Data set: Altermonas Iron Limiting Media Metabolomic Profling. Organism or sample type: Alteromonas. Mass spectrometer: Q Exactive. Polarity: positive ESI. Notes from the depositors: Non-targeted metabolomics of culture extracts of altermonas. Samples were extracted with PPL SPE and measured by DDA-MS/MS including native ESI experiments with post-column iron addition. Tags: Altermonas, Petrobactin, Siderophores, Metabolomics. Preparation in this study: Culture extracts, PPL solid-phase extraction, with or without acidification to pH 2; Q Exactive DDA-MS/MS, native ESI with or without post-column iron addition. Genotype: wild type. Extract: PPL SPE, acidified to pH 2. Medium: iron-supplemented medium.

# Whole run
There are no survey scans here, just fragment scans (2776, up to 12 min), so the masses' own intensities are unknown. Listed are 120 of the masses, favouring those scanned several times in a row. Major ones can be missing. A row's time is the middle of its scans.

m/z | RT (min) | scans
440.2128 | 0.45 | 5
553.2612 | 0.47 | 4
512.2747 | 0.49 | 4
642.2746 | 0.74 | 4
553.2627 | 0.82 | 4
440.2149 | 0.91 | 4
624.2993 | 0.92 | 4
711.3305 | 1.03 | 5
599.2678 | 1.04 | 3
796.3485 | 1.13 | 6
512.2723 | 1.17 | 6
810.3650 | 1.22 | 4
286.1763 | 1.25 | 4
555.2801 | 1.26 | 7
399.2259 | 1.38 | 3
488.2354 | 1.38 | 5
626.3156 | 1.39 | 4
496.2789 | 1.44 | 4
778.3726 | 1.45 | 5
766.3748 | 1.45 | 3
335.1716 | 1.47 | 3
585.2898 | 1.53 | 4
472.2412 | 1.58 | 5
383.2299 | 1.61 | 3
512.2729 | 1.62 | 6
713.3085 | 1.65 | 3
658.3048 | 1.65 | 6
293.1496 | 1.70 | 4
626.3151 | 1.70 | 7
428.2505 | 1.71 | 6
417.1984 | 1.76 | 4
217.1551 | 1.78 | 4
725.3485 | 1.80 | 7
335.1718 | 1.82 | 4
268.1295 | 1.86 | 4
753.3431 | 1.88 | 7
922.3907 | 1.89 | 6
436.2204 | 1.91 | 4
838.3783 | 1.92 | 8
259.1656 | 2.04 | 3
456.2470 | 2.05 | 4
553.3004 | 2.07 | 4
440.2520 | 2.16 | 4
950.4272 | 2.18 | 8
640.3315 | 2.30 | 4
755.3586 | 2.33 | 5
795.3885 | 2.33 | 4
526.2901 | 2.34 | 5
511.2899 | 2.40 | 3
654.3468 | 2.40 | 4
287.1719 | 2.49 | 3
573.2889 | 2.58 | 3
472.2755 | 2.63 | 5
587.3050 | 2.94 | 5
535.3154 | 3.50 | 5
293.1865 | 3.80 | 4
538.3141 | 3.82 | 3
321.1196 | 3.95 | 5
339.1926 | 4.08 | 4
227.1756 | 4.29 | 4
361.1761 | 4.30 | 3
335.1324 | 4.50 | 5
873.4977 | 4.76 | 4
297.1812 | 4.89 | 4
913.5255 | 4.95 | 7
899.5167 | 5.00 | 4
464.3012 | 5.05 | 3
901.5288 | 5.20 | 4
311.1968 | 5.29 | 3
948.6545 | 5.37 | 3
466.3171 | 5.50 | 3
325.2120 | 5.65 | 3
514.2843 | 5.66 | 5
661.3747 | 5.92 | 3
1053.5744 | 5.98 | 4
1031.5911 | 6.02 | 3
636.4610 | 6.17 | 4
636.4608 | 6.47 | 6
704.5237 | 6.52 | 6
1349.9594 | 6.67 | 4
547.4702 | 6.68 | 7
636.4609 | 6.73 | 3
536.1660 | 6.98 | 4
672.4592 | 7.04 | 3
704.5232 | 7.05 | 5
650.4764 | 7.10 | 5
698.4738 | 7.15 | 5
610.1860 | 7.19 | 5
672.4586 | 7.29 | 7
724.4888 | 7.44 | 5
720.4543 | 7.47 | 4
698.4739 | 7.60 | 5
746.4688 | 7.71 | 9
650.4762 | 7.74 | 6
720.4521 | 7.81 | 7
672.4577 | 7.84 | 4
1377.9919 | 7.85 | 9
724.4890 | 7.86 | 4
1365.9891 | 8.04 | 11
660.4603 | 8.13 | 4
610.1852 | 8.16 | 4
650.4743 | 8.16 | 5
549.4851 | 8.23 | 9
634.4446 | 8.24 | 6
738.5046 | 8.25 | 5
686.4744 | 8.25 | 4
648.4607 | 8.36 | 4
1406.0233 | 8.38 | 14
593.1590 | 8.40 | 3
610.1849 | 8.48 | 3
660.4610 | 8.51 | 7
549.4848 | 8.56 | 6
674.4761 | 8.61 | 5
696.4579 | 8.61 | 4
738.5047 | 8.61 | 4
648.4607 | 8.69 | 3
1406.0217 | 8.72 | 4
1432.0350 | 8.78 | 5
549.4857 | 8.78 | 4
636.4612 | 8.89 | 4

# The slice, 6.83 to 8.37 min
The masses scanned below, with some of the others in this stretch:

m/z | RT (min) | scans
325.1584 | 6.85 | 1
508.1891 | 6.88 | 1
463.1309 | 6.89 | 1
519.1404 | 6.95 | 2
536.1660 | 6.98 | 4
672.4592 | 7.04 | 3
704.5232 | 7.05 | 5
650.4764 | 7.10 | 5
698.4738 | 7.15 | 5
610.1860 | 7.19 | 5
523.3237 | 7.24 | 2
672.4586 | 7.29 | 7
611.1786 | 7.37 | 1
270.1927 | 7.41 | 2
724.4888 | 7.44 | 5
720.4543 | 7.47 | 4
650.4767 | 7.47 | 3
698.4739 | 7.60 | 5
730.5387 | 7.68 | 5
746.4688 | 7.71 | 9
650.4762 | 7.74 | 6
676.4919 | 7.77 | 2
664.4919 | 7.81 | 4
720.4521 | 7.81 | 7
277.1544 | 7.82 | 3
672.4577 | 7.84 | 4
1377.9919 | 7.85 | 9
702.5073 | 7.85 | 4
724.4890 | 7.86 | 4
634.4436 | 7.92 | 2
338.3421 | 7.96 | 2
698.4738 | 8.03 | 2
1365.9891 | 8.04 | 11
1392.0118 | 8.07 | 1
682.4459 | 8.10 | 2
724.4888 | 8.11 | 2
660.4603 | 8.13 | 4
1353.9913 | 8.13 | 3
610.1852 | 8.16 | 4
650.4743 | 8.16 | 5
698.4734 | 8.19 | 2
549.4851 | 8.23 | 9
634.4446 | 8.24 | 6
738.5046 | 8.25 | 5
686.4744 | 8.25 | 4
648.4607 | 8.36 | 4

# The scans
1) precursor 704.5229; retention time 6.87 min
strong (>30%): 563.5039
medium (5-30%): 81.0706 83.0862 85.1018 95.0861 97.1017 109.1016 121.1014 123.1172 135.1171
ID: Level 3: PE 33:1 | C38H74NO8P | [M+H]+.
Fragment ions: 563.5039 C36H67O4+; 135.1171 C10H15+; 123.1172 C9H15+; 121.1014 C9H13+; 109.1016 C8H13+; 97.1017 C7H13+; 95.0861 C7H11+; 85.1018 C6H13+; 83.0862 C6H11+; 81.0706 C6H9+

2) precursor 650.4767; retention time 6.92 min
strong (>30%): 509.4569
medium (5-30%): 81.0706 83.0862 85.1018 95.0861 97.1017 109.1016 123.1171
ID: Level 3: PE 29:0 | C34H68NO8P | [M+H]+.
Fragment ions: 509.4569 C32H61O4+; 123.1171 C9H15+; 109.1016 C8H13+; 97.1017 C7H13+; 95.0861 C7H11+; 85.1018 C6H13+; 83.0862 C6H11+; 81.0706 C6H9+

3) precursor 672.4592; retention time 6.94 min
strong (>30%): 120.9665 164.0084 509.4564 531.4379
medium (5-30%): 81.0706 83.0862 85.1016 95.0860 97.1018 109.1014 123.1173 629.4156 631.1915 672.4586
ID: Appears at about the same time as scan 2, and the two masses fit one molecule, C34H68NO8P, as [M+H]+ there and [M+Na]+ here. [M+Na]+ of PE 29:0, C34H68NO8P. (p = 0.99).
Fragment ions: 672.4586 C34H68NNaO8P+ (precursor); 629.4156 C32H63NaO8P+; 531.4379 C32H60NaO4+; 164.0084 C2H8NNaO4P+; 123.1173 C9H15+; 109.1014 C8H13+; 97.1018 C7H13+; 95.0860 C7H11+; 85.1016 C6H13+; 83.0862 C6H11+; 81.0706 C6H9+

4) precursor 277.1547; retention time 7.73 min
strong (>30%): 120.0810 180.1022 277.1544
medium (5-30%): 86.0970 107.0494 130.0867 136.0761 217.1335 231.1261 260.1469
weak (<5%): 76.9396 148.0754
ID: Best ion formula, uncertain: C15H21N2O3+. (p = 0.68).
Fragment ions: 277.1544 C15H21N2O3+ (precursor); 217.1335 C13H17N2O+; 180.1022 C10H14NO2+; 148.0754 C9H10NO+; 136.0761 C8H10NO+; 130.0867 C6H12NO2+; 120.0810 C8H10N+; 107.0494 C7H7O+; 86.0970 C5H12N+

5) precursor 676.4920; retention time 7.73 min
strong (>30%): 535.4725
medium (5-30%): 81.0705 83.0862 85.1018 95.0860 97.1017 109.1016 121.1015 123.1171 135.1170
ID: PE 31:1, C36H70NO8P, [M+H]+; phosphatidylethanolamine by its class-specific fragments.
Fragment ions: 535.4725 C34H63O4+; 135.1170 C10H15+; 123.1171 C9H15+; 121.1015 C9H13+; 109.1016 C8H13+; 97.1017 C7H13+; 95.0860 C7H11+; 85.1018 C6H13+; 83.0862 C6H11+; 81.0705 C6H9+

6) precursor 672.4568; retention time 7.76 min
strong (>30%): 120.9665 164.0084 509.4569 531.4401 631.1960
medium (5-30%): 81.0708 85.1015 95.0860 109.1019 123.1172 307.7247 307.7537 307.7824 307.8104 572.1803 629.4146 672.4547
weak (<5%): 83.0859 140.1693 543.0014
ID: [M+Na]+ of PE 29:0, C34H68NO8P. (p = 0.97).
Fragment ions: 672.4547 C34H68NNaO8P+ (precursor); 629.4146 C32H63NaO8P+; 531.4401 C32H60NaO4+; 164.0084 C2H8NNaO4P+; 123.1172 C9H15+; 109.1019 C8H13+; 95.0860 C7H11+; 85.1015 C6H13+; 83.0859 C6H11+; 81.0708 C6H9+

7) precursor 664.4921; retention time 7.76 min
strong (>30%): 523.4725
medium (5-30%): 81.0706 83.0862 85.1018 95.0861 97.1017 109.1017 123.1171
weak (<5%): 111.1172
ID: phosphatidylethanolamine; PE 30:0; C35H70NO8P; [M+H]+.
Fragment ions: 523.4725 C33H63O4+; 123.1171 C9H15+; 111.1172 C8H15+; 109.1017 C8H13+; 97.1017 C7H13+; 95.0861 C7H11+; 85.1018 C6H13+; 83.0862 C6H11+; 81.0706 C6H9+

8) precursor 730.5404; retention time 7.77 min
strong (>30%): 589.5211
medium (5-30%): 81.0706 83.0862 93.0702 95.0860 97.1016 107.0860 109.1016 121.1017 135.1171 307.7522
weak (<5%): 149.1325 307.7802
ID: Level 3: PE 35:2 | C40H76NO8P | [M+H]+.
Fragment ions: 589.5211 C38H69O4+; 149.1325 C11H17+; 135.1171 C10H15+; 121.1017 C9H13+; 109.1016 C8H13+; 107.0860 C8H11+; 97.1016 C7H13+; 95.0860 C7H11+; 93.0702 C7H9+; 83.0862 C6H11+; 81.0706 C6H9+

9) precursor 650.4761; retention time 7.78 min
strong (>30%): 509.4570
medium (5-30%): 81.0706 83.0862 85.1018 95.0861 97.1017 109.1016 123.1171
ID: [M+H]+ of PE 29:0, C34H68NO8P (rule-based lipid annotation).
Fragment ions: 509.4570 C32H61O4+; 123.1171 C9H15+; 109.1016 C8H13+; 97.1017 C7H13+; 95.0861 C7H11+; 85.1018 C6H13+; 83.0862 C6H11+; 81.0706 C6H9+

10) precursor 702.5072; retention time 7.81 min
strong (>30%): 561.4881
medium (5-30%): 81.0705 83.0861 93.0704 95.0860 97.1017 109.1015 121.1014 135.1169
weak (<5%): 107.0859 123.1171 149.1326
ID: phosphatidylethanolamine; PE 33:2; C38H72NO8P; [M+H]+.
Fragment ions: 561.4881 C36H65O4+; 149.1326 C11H17+; 135.1169 C10H15+; 123.1171 C9H15+; 121.1014 C9H13+; 109.1015 C8H13+; 107.0859 C8H11+; 97.1017 C7H13+; 95.0860 C7H11+; 93.0704 C7H9+; 83.0861 C6H11+; 81.0705 C6H9+

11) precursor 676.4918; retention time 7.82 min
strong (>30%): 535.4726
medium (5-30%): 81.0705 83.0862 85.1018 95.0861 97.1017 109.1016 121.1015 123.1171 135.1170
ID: Lipid: PE 31:1 (C36H70NO8P, [M+H]+). Sum composition; the individual chains are not resolved.
Fragment ions: 535.4726 C34H63O4+; 135.1170 C10H15+; 123.1171 C9H15+; 121.1015 C9H13+; 109.1016 C8H13+; 97.1017 C7H13+; 95.0861 C7H11+; 85.1018 C6H13+; 83.0862 C6H11+; 81.0705 C6H9+

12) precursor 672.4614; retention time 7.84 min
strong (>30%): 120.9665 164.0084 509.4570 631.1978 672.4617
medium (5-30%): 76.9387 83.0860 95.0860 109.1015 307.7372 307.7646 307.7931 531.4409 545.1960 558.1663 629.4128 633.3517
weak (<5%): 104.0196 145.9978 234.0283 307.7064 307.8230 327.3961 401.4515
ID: Probably PE 29:0, C34H68NO8P, as [M+Na]+. This ion alone may not settle the call. (p = 0.84).
Fragment ions: 672.4617 C34H68NNaO8P+ (precursor); 531.4409 C32H60NaO4+; 164.0084 C2H8NNaO4P+; 145.9978 C2H6NNaO3P+; 109.1015 C8H13+; 95.0860 C7H11+; 83.0860 C6H11+

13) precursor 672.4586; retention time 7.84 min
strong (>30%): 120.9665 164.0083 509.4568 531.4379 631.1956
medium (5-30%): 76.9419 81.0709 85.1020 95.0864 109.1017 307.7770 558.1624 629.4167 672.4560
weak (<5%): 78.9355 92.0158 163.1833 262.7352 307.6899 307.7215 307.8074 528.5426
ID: [M+Na]+ of PE 29:0, C34H68NO8P. This ion alone may not settle the call. (p = 0.92).
Fragment ions: 672.4560 C34H68NNaO8P+ (precursor); 629.4167 C32H63NaO8P+; 531.4379 C32H60NaO4+; 164.0083 C2H8NNaO4P+; 109.1017 C8H13+; 95.0864 C7H11+; 85.1020 C6H13+; 81.0709 C6H9+

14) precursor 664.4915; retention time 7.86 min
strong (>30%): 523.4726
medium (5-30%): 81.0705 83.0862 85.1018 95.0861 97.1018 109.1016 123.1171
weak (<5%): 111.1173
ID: Fragments are those of a phosphatidylethanolamine. Mass fits PE 30:0, C35H70NO8P, as [M+H]+.
Fragment ions: 523.4726 C33H63O4+; 123.1171 C9H15+; 111.1173 C8H15+; 109.1016 C8H13+; 97.1018 C7H13+; 95.0861 C7H11+; 85.1018 C6H13+; 83.0862 C6H11+; 81.0705 C6H9+

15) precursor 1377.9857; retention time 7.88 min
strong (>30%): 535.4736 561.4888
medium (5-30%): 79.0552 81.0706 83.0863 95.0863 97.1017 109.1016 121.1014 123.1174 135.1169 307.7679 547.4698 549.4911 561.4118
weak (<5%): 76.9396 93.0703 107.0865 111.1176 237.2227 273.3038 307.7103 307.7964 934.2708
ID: Ion formula C72H144N2NaO16P2+; adduct and structure open. This ion alone may not settle the call. Much of the strong signal is not assigned to this ion.

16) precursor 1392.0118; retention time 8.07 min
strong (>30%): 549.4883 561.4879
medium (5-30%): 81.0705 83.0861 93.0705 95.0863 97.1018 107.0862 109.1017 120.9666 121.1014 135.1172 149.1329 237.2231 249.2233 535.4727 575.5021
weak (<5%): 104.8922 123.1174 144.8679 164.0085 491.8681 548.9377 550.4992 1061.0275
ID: Small ions: 149.1329 C11H17+, 135.1172 C10H15+, 121.1014 C9H13+, 109.1017 C8H13+, 107.0862 C8H11+, 97.1018 C7H13+, 95.0863 C7H11+, 93.0705 C7H9+, 83.0861 C6H11+, 81.0705 C6H9+.

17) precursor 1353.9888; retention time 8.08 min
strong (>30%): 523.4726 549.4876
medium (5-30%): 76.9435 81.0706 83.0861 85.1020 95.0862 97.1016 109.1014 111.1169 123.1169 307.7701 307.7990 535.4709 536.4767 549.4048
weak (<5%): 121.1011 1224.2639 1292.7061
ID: Small ions: 123.1169 C9H15+, 111.1169 C8H15+, 109.1014 C8H13+, 97.1016 C7H13+, 95.0862 C7H11+, 85.1020 C6H13+, 83.0861 C6H11+, 81.0706 C6H9+.

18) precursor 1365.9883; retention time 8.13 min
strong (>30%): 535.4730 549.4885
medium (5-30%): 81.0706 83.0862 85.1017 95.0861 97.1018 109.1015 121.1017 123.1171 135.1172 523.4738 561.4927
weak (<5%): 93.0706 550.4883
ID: Small ions: 135.1172 C10H15+, 123.1171 C9H15+, 121.1017 C9H13+, 109.1015 C8H13+, 97.1018 C7H13+, 95.0861 C7H11+, 85.1017 C6H13+, 83.0862 C6H11+, 81.0706 C6H9+.

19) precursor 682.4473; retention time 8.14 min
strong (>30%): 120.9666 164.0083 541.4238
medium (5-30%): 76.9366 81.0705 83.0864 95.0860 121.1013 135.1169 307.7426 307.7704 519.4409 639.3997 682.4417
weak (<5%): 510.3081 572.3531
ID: Small ions: 135.1169 C10H15+, 121.1013 C9H13+, 95.0860 C7H11+, 81.0705 C6H9+.

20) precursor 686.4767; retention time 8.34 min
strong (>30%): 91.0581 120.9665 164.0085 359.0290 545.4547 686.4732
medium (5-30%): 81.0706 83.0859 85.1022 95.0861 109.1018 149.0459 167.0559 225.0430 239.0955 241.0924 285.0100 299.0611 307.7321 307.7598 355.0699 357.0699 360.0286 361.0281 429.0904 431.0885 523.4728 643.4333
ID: Ion formula C35H70NNaO8P+; adduct and structure open. A better scan would help confirm this.

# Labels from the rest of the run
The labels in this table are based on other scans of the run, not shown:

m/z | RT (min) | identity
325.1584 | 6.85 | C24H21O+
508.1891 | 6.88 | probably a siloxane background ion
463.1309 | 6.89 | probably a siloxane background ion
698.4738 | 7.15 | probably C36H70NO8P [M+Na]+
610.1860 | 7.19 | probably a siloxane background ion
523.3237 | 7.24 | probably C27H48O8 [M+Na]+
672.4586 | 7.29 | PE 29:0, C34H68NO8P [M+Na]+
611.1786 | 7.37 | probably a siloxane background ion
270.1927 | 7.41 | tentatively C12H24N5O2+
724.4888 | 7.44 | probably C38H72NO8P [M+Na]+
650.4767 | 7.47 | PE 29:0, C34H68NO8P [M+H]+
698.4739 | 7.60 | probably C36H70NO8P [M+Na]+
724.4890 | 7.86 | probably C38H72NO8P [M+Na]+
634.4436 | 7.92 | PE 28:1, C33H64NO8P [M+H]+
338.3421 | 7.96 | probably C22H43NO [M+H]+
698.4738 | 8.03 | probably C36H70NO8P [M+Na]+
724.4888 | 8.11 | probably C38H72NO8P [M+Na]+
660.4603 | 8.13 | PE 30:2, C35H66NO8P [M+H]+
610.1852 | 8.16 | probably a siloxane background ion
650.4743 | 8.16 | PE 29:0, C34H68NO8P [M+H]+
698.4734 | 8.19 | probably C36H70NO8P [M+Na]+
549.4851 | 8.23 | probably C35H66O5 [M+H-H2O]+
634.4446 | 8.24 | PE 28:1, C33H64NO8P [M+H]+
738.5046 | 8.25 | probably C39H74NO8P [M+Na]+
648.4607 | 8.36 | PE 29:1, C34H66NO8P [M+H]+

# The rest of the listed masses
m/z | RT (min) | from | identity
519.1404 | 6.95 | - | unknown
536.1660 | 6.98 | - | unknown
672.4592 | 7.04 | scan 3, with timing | probably [M+Na]+ of the molecule that gives 650.4764 (PE 29:0)
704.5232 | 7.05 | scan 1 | PE 33:1, C38H74NO8P [M+H]+
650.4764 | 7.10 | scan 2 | PE 29:0, C34H68NO8P [M+H]+
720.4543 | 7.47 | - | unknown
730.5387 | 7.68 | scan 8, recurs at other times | PE 35:2, C40H76NO8P [M+H]+ (perhaps background, or a peak's tail)
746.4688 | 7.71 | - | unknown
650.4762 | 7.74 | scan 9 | PE 29:0, C34H68NO8P [M+H]+
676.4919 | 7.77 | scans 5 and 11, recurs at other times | PE 31:1, C36H70NO8P [M+H]+ (perhaps background, or a peak's tail)
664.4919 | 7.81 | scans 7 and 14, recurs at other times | PE 30:0, C35H70NO8P [M+H]+ (perhaps background, or a peak's tail)
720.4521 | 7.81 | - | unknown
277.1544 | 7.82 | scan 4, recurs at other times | tentatively C15H21N2O3+ (perhaps background, or a peak's tail)
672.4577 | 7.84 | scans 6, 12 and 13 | PE 29:0, C34H68NO8P [M+Na]+
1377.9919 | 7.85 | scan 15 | probably C72H144N2NaO16P2+ (the spectrum may be mixed)
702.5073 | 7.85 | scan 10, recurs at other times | PE 33:2, C38H72NO8P [M+H]+ (perhaps background, or a peak's tail)
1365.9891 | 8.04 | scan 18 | unknown
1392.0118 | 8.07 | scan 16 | unknown
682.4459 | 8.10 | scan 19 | unknown
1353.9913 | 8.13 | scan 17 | unknown
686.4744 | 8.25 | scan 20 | probably C35H70NNaO8P+

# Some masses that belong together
- At 7.10 min, 2 masses probably come from one molecule, PE 29:0 (C34H68NO8P): 650.4764 [M+H]+ and 672.4592 [M+Na]+.